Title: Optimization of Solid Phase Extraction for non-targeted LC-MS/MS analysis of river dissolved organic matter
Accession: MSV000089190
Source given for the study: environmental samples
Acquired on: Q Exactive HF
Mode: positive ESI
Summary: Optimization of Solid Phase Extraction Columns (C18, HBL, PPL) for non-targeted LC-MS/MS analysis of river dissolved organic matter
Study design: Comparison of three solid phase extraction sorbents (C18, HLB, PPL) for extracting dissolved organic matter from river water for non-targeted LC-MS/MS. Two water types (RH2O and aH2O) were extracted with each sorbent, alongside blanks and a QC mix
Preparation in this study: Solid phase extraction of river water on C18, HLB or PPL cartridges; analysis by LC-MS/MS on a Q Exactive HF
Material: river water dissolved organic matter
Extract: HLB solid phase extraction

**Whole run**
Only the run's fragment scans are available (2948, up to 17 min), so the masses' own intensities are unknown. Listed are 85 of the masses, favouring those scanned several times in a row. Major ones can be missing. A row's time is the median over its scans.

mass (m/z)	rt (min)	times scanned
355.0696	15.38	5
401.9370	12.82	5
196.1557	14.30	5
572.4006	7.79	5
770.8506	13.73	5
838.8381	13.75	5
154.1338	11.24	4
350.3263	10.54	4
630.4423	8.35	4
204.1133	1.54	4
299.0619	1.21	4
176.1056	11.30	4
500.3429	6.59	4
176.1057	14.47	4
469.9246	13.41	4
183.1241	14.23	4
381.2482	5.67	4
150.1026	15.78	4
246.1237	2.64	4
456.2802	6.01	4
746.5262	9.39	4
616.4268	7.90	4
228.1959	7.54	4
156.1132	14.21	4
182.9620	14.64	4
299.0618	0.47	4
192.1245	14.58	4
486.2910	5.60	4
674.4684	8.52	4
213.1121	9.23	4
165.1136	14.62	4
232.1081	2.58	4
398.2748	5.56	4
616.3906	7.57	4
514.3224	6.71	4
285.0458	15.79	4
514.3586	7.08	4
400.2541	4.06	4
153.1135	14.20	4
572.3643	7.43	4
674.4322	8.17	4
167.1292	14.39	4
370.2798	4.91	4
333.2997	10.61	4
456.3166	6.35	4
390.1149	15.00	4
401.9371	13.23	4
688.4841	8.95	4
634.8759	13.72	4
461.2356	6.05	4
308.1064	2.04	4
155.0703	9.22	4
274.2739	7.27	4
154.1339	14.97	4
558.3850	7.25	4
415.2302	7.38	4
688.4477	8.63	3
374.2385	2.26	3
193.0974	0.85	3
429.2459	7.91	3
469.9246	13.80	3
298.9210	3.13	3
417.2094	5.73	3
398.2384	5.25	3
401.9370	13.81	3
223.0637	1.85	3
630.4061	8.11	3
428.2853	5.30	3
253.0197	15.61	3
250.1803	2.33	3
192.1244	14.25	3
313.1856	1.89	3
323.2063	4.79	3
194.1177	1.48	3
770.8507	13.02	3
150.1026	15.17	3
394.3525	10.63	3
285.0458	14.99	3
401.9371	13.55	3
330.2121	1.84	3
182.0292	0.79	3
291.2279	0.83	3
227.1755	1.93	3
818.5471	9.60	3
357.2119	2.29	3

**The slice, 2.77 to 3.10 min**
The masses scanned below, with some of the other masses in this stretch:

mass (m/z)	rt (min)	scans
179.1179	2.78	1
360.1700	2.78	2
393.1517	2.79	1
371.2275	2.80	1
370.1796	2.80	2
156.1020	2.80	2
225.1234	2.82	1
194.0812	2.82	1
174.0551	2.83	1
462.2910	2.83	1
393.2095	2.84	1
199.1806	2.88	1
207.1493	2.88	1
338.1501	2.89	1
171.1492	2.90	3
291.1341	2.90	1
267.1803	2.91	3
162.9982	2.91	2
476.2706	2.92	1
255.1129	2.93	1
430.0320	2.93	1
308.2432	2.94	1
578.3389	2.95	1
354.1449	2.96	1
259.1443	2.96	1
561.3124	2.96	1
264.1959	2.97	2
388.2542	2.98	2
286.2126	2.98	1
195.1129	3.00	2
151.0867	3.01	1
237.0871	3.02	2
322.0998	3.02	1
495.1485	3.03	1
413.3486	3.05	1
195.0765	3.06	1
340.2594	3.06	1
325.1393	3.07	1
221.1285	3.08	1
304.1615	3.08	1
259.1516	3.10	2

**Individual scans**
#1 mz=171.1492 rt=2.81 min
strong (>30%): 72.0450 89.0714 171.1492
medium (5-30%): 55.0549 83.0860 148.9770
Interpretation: Tentatively 3-Cyclohexyl-1,1-dimethylurea, CN(C)C(=O)NC1CCCCC1 or a related isomer (C9H18N2O, [M+H]+).
Fragment ions:
55.0549: C4H7+
72.0450: C3H6NO+
83.0860: C6H11+
89.0714: C3H9N2O+
171.1492: C9H19N2O+ (precursor)
Structure candidates for C9H18N2O [M+H]+, most likely first:
3-Cyclohexyl-1,1-dimethylurea, CN(C)C(=O)NC1CCCCC1 32%
something else 68%

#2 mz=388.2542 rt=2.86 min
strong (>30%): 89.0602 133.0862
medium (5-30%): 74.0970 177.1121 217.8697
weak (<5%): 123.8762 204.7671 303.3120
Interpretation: [M+NH4]+ of C16H34O9, probably Octaethylene glycol, OCCOCCOCCOCCOCCOCCOCCOCCO. Likely class: Organooxygen compounds.
Fragment ions:
89.0602: C4H9O2+ (*CCOCCO)
133.0862: C6H13O3+ (*CCOCCOCCO)
177.1121: C8H17O4+ (*CCOCCOCCOCCO)
Structure candidates for C16H34O9 [M+NH4]+, most likely first:
Octaethylene glycol, OCCOCCOCCOCCOCCOCCOCCOCCO 88%
something else 12%

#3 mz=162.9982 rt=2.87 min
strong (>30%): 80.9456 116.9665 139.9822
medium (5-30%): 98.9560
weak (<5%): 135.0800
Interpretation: Likely inorganic or metal-containing ion. A better scan would help confirm this.

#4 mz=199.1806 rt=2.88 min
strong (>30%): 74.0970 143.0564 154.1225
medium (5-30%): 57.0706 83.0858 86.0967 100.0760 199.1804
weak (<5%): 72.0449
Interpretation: C11H23N2O+; most likely C11H22N2O as [M+H]+. No structure assigned. Likely class: Organic carbonic acids and derivatives. A better scan would help confirm this.
Fragment ions:
57.0706: C4H9+
72.0449: C3H6NO+
74.0970: C4H12N+
83.0858: C6H11+
86.0967: C5H12N+
100.0760: C5H10NO+
154.1225: C9H16NO+
199.1804: C11H23N2O+ (precursor)
Structure candidates for C11H22N2O [M+H]+, most likely first:
3-cyclohexyl-1,1-diethylurea, CCN(CC)C(=O)NC1CCCCC1 18%
something else 82%

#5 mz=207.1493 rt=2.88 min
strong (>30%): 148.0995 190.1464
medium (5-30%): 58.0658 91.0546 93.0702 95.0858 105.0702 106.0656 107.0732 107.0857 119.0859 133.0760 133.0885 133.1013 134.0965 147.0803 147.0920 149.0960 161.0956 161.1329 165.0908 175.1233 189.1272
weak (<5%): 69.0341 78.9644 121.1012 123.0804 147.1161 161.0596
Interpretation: C12H19N2O+; most likely C12H18N2O as [M+H]+. No structure assigned.
Fragment ions:
58.0658: C3H8N+
69.0341: C4H5O+
91.0546: C7H7+
93.0702: C7H9+
95.0858: C7H11+
105.0702: C8H9+
106.0656: C7H8N+
107.0857: C8H11+
119.0859: C9H11+
121.1012: C9H13+
123.0804: C8H11O+
133.0760: C8H9N2+
133.1013: C10H13+
134.0965: C9H12N+
147.0803: C10H11O+
147.0920: C9H11N2+
147.1161: C11H15+
148.0995: C9H12N2+•
149.0960: C10H13O+
161.0956: C11H13O+
175.1233: C11H15N2+
190.1464: C12H18N2+•
Structure candidates for C12H18N2O [M+H]+, most likely first:
CCCCc1ccc(N=CNO)c(C)c1 24%
1-[4-(dimethylamino)phenyl]-N-propan-2-ylmethanimine oxide, CC(C)[N+]([O-])=Cc1ccc(N(C)C)cc1 4%
something else 72%

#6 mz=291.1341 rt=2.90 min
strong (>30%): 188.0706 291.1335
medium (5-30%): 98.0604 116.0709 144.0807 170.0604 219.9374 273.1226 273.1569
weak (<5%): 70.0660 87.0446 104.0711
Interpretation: C15H19N2O4+; most likely C15H18N2O4 as [M+H]+. No structure assigned. Likely class: Indoles and derivatives.
Fragment ions:
70.0660: C4H8N+
87.0446: C4H7O2+
98.0604: C5H8NO+
104.0711: C4H10NO2+
116.0709: C5H10NO2+
144.0807: C10H10N+
170.0604: C11H8NO+
188.0706: C11H10NO2+
291.1335: C15H19N2O4+ (precursor)

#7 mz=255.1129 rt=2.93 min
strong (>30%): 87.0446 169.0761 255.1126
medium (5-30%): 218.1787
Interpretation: Ion formula probably C15H15N2O2+.
Fragment ions:
87.0446: C4H7O2+
169.0761: C11H9N2+
255.1126: C15H15N2O2+ (precursor)

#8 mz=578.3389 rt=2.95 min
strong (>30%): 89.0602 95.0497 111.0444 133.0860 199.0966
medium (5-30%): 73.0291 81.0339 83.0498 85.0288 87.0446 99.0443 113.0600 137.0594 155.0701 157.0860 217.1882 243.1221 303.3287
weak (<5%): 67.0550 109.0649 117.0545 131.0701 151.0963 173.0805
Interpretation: C24H52NO14+; most likely C24H48O14 as [M+NH4]+. No structure assigned. Likely class: Organooxygen compounds.
Fragment ions:
67.0550: C5H7+
73.0291: C3H5O2+
81.0339: C5H5O+
83.0498: C5H7O+
85.0288: C4H5O2+
87.0446: C4H7O2+
89.0602: C4H9O2+
95.0497: C6H7O+
99.0443: C5H7O2+
109.0649: C7H9O+
111.0444: C6H7O2+
113.0600: C6H9O2+
117.0545: C5H9O3+
131.0701: C6H11O3+
133.0860: C6H13O3+
137.0594: C8H9O2+
151.0963: C6H15O4+
155.0701: C8H11O3+
157.0860: C8H13O3+
173.0805: C8H13O4+
199.0966: C10H15O4+

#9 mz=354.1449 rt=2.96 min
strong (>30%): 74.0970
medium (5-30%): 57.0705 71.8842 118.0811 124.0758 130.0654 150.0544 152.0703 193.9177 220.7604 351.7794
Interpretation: Fragments with one fitting formula: 130.0654 C9H8N+, 124.0758 C7H10NO+, 74.0970 C4H12N+, 57.0705 C4H9+. Tentative formulas, best first: C19H20N3O4+ 0.40. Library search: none.

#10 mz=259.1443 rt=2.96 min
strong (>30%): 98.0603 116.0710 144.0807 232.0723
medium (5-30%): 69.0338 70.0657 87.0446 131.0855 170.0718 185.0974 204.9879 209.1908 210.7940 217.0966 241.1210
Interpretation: C15H19N2O2+; most likely C15H18N2O2 as [M+H]+. No structure assigned.
Fragment ions:
69.0338: C4H5O+
70.0657: C4H8N+
87.0446: C4H7O2+
98.0603: C5H8NO+
116.0710: C5H10NO2+
131.0855: C10H11+
144.0807: C10H10N+
217.0966: C12H13N2O2+

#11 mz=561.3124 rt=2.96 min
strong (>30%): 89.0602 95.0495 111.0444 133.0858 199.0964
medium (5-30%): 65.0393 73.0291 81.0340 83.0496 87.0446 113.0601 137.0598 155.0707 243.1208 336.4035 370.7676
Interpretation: Appears at about the same time as scan 8, and the two masses fit one molecule, C24H48O14, as [M+NH4]+ there and [M+H]+ here. That would make the ion C24H49O14+.
Fragment ions:
65.0393: C5H5+
73.0291: C3H5O2+
81.0340: C5H5O+
83.0496: C5H7O+
87.0446: C4H7O2+
89.0602: C4H9O2+
95.0495: C6H7O+
111.0444: C6H7O2+
113.0601: C6H9O2+
133.0858: C6H13O3+
137.0598: C8H9O2+
155.0707: C8H11O3+
199.0964: C10H15O4+

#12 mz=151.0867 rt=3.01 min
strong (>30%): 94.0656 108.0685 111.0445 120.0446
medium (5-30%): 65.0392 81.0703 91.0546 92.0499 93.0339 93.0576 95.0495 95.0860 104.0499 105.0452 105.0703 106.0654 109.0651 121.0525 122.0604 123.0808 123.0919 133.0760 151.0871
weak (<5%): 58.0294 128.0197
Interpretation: Ion formula C8H11N2O+; adduct and structure open.
Fragment ions:
58.0294: C2H4NO+
65.0392: C5H5+
81.0703: C6H9+
91.0546: C7H7+
92.0499: C6H6N+
93.0339: C6H5O+
94.0656: C6H8N+
95.0495: C6H7O+
95.0860: C7H11+
104.0499: C7H6N+
105.0452: C6H5N2+
106.0654: C7H8N+
108.0685: C6H8N2+•
109.0651: C7H9O+
120.0446: C7H6NO+
122.0604: C7H8NO+
123.0919: C7H11N2+
133.0760: C8H9N2+
151.0871: C8H11N2O+ (precursor)

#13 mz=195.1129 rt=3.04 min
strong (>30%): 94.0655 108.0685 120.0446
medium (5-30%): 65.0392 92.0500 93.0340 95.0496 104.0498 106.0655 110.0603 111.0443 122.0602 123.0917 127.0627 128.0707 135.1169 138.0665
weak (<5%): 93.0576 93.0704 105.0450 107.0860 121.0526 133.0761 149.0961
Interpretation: C10H15N2O2+; most likely C10H14N2O2 as [M+H]+. No structure assigned.
Fragment ions:
65.0392: C5H5+
92.0500: C6H6N+
93.0340: C6H5O+
93.0704: C7H9+
94.0655: C6H8N+
95.0496: C6H7O+
104.0498: C7H6N+
105.0450: C6H5N2+
106.0655: C7H8N+
107.0860: C8H11+
108.0685: C6H8N2+•
110.0603: C6H8NO+
111.0443: C6H7O2+
120.0446: C7H6NO+
122.0602: C7H8NO+
123.0917: C7H11N2+
128.0707: C6H10NO2+
133.0761: C8H9N2+

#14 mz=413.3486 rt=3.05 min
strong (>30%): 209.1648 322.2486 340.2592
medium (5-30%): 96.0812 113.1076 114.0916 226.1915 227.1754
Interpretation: Tentative formulas, best first: C22H45N4O3+ 0.64. If right, neutral C22H44N4O3, [M+H]+. If C22H45N4O3+: fragments: 340.2592 C18H34N3O3+, 227.1754 C12H23N2O2+, 226.1915 C12H24N3O+, 209.1648 C12H21N2O+, 114.0916 C6H12NO+, 113.1076 C6H13N2+, 96.0812 C6H10N+. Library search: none.

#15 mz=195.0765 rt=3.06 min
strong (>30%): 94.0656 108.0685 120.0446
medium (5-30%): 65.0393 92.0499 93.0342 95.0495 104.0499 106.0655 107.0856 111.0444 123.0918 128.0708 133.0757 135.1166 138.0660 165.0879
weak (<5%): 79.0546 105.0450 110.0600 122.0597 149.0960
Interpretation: C9H11N2O3+; most likely C9H10N2O3 as [M+H]+. No structure assigned.
Fragment ions:
65.0393: C5H5+
79.0546: C6H7+
92.0499: C6H6N+
93.0342: C6H5O+
94.0656: C6H8N+
95.0495: C6H7O+
104.0499: C7H6N+
105.0450: C6H5N2+
106.0655: C7H8N+
107.0856: C8H11+
108.0685: C6H8N2+•
110.0600: C6H8NO+
111.0444: C6H7O2+
120.0446: C7H6NO+
122.0597: C7H8NO+
123.0918: C7H11N2+
128.0708: C6H10NO2+
133.0757: C8H9N2+

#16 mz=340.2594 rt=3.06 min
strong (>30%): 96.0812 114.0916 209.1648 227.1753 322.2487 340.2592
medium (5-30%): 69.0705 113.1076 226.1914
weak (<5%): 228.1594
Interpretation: Ion formula C18H34N3O3+; adduct and structure open. Likely class: Lactams.
Fragment ions:
69.0705: C5H9+
96.0812: C6H10N+
113.1076: C6H13N2+
114.0916: C6H12NO+
209.1648: C12H21N2O+
226.1914: C12H24N3O+
227.1753: C12H23N2O2+
228.1594: C12H22NO3+
322.2487: C18H32N3O2+
340.2592: C18H34N3O3+ (precursor)

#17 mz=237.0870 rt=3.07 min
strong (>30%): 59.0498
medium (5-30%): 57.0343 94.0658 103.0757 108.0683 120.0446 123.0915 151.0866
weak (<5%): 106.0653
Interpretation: C11H13N2O4+; most likely C11H12N2O4 as [M+H]+. No structure assigned.
Fragment ions:
57.0343: C3H5O+
59.0498: C3H7O+
94.0658: C6H8N+
106.0653: C7H8N+
108.0683: C6H8N2+•
120.0446: C7H6NO+
123.0915: C7H11N2+
151.0866: C8H11N2O+

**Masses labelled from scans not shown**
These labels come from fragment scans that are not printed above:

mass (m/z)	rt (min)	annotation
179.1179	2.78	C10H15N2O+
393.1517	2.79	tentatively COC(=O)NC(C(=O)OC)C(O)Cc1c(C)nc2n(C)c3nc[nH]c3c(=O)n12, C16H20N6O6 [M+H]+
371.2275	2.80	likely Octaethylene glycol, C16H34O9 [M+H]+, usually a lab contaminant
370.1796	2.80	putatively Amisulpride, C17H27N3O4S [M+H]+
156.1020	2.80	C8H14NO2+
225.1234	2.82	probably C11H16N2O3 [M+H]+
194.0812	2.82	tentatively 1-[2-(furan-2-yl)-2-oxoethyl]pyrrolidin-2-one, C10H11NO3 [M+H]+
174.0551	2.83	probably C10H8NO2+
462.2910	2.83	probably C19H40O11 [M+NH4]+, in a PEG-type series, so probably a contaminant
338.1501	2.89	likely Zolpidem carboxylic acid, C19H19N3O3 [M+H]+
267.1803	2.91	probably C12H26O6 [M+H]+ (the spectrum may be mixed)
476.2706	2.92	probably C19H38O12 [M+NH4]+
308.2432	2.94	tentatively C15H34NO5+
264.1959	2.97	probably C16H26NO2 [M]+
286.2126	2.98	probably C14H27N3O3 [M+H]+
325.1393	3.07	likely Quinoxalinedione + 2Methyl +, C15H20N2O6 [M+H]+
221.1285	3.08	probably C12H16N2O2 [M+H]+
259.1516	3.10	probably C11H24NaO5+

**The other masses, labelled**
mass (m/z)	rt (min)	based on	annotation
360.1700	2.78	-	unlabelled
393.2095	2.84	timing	probably [M+Na]+ of the molecule that gives 371.2275 (likely Octaethylene glycol), usually a lab contaminant
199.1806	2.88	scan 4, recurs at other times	probably C11H22N2O [M+H]+ (perhaps background, or a peak's tail)
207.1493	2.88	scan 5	probably C12H18N2O [M+H]+
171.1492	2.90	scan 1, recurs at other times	tentatively 3-Cyclohexyl-1,1-dimethylurea or an isomer, C9H18N2O [M+H]+ (perhaps background, or a peak's tail)
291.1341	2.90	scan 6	probably C15H18N2O4 [M+H]+
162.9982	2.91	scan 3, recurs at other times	probably an inorganic or metal-containing ion (perhaps background, or a peak's tail)
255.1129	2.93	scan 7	tentatively C15H15N2O2+
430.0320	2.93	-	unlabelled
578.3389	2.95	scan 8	probably C24H48O14 [M+NH4]+, in a PEG-type series, so probably a contaminant
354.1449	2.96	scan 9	unlabelled
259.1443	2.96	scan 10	probably C15H18N2O2 [M+H]+
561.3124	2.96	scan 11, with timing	probably [M+H]+ of the molecule that gives 578.3389 (C24H48O14), in a PEG-type series, so probably a contaminant
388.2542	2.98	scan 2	likely Octaethylene glycol, C16H34O9 [M+NH4]+, usually a lab contaminant
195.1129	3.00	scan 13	probably C10H14N2O2 [M+H]+
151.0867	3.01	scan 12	C8H11N2O+
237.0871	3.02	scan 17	probably C11H12N2O4 [M+H]+
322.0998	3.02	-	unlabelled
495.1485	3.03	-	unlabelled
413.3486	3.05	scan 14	unlabelled
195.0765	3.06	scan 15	probably C9H10N2O3 [M+H]+
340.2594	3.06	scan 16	C18H34N3O3+
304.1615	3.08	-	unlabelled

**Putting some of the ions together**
- At 2.80 min, 2 masses probably come from one molecule, likely Octaethylene glycol (C16H34O9), usually a lab contaminant: 371.2275 [M+H]+ and 393.2095 [M+Na]+.
- At 2.95 min, 2 masses probably come from one molecule, C24H48O14, in a PEG-type series, so probably a contaminant: 578.3389 [M+NH4]+ and 561.3124 [M+H]+.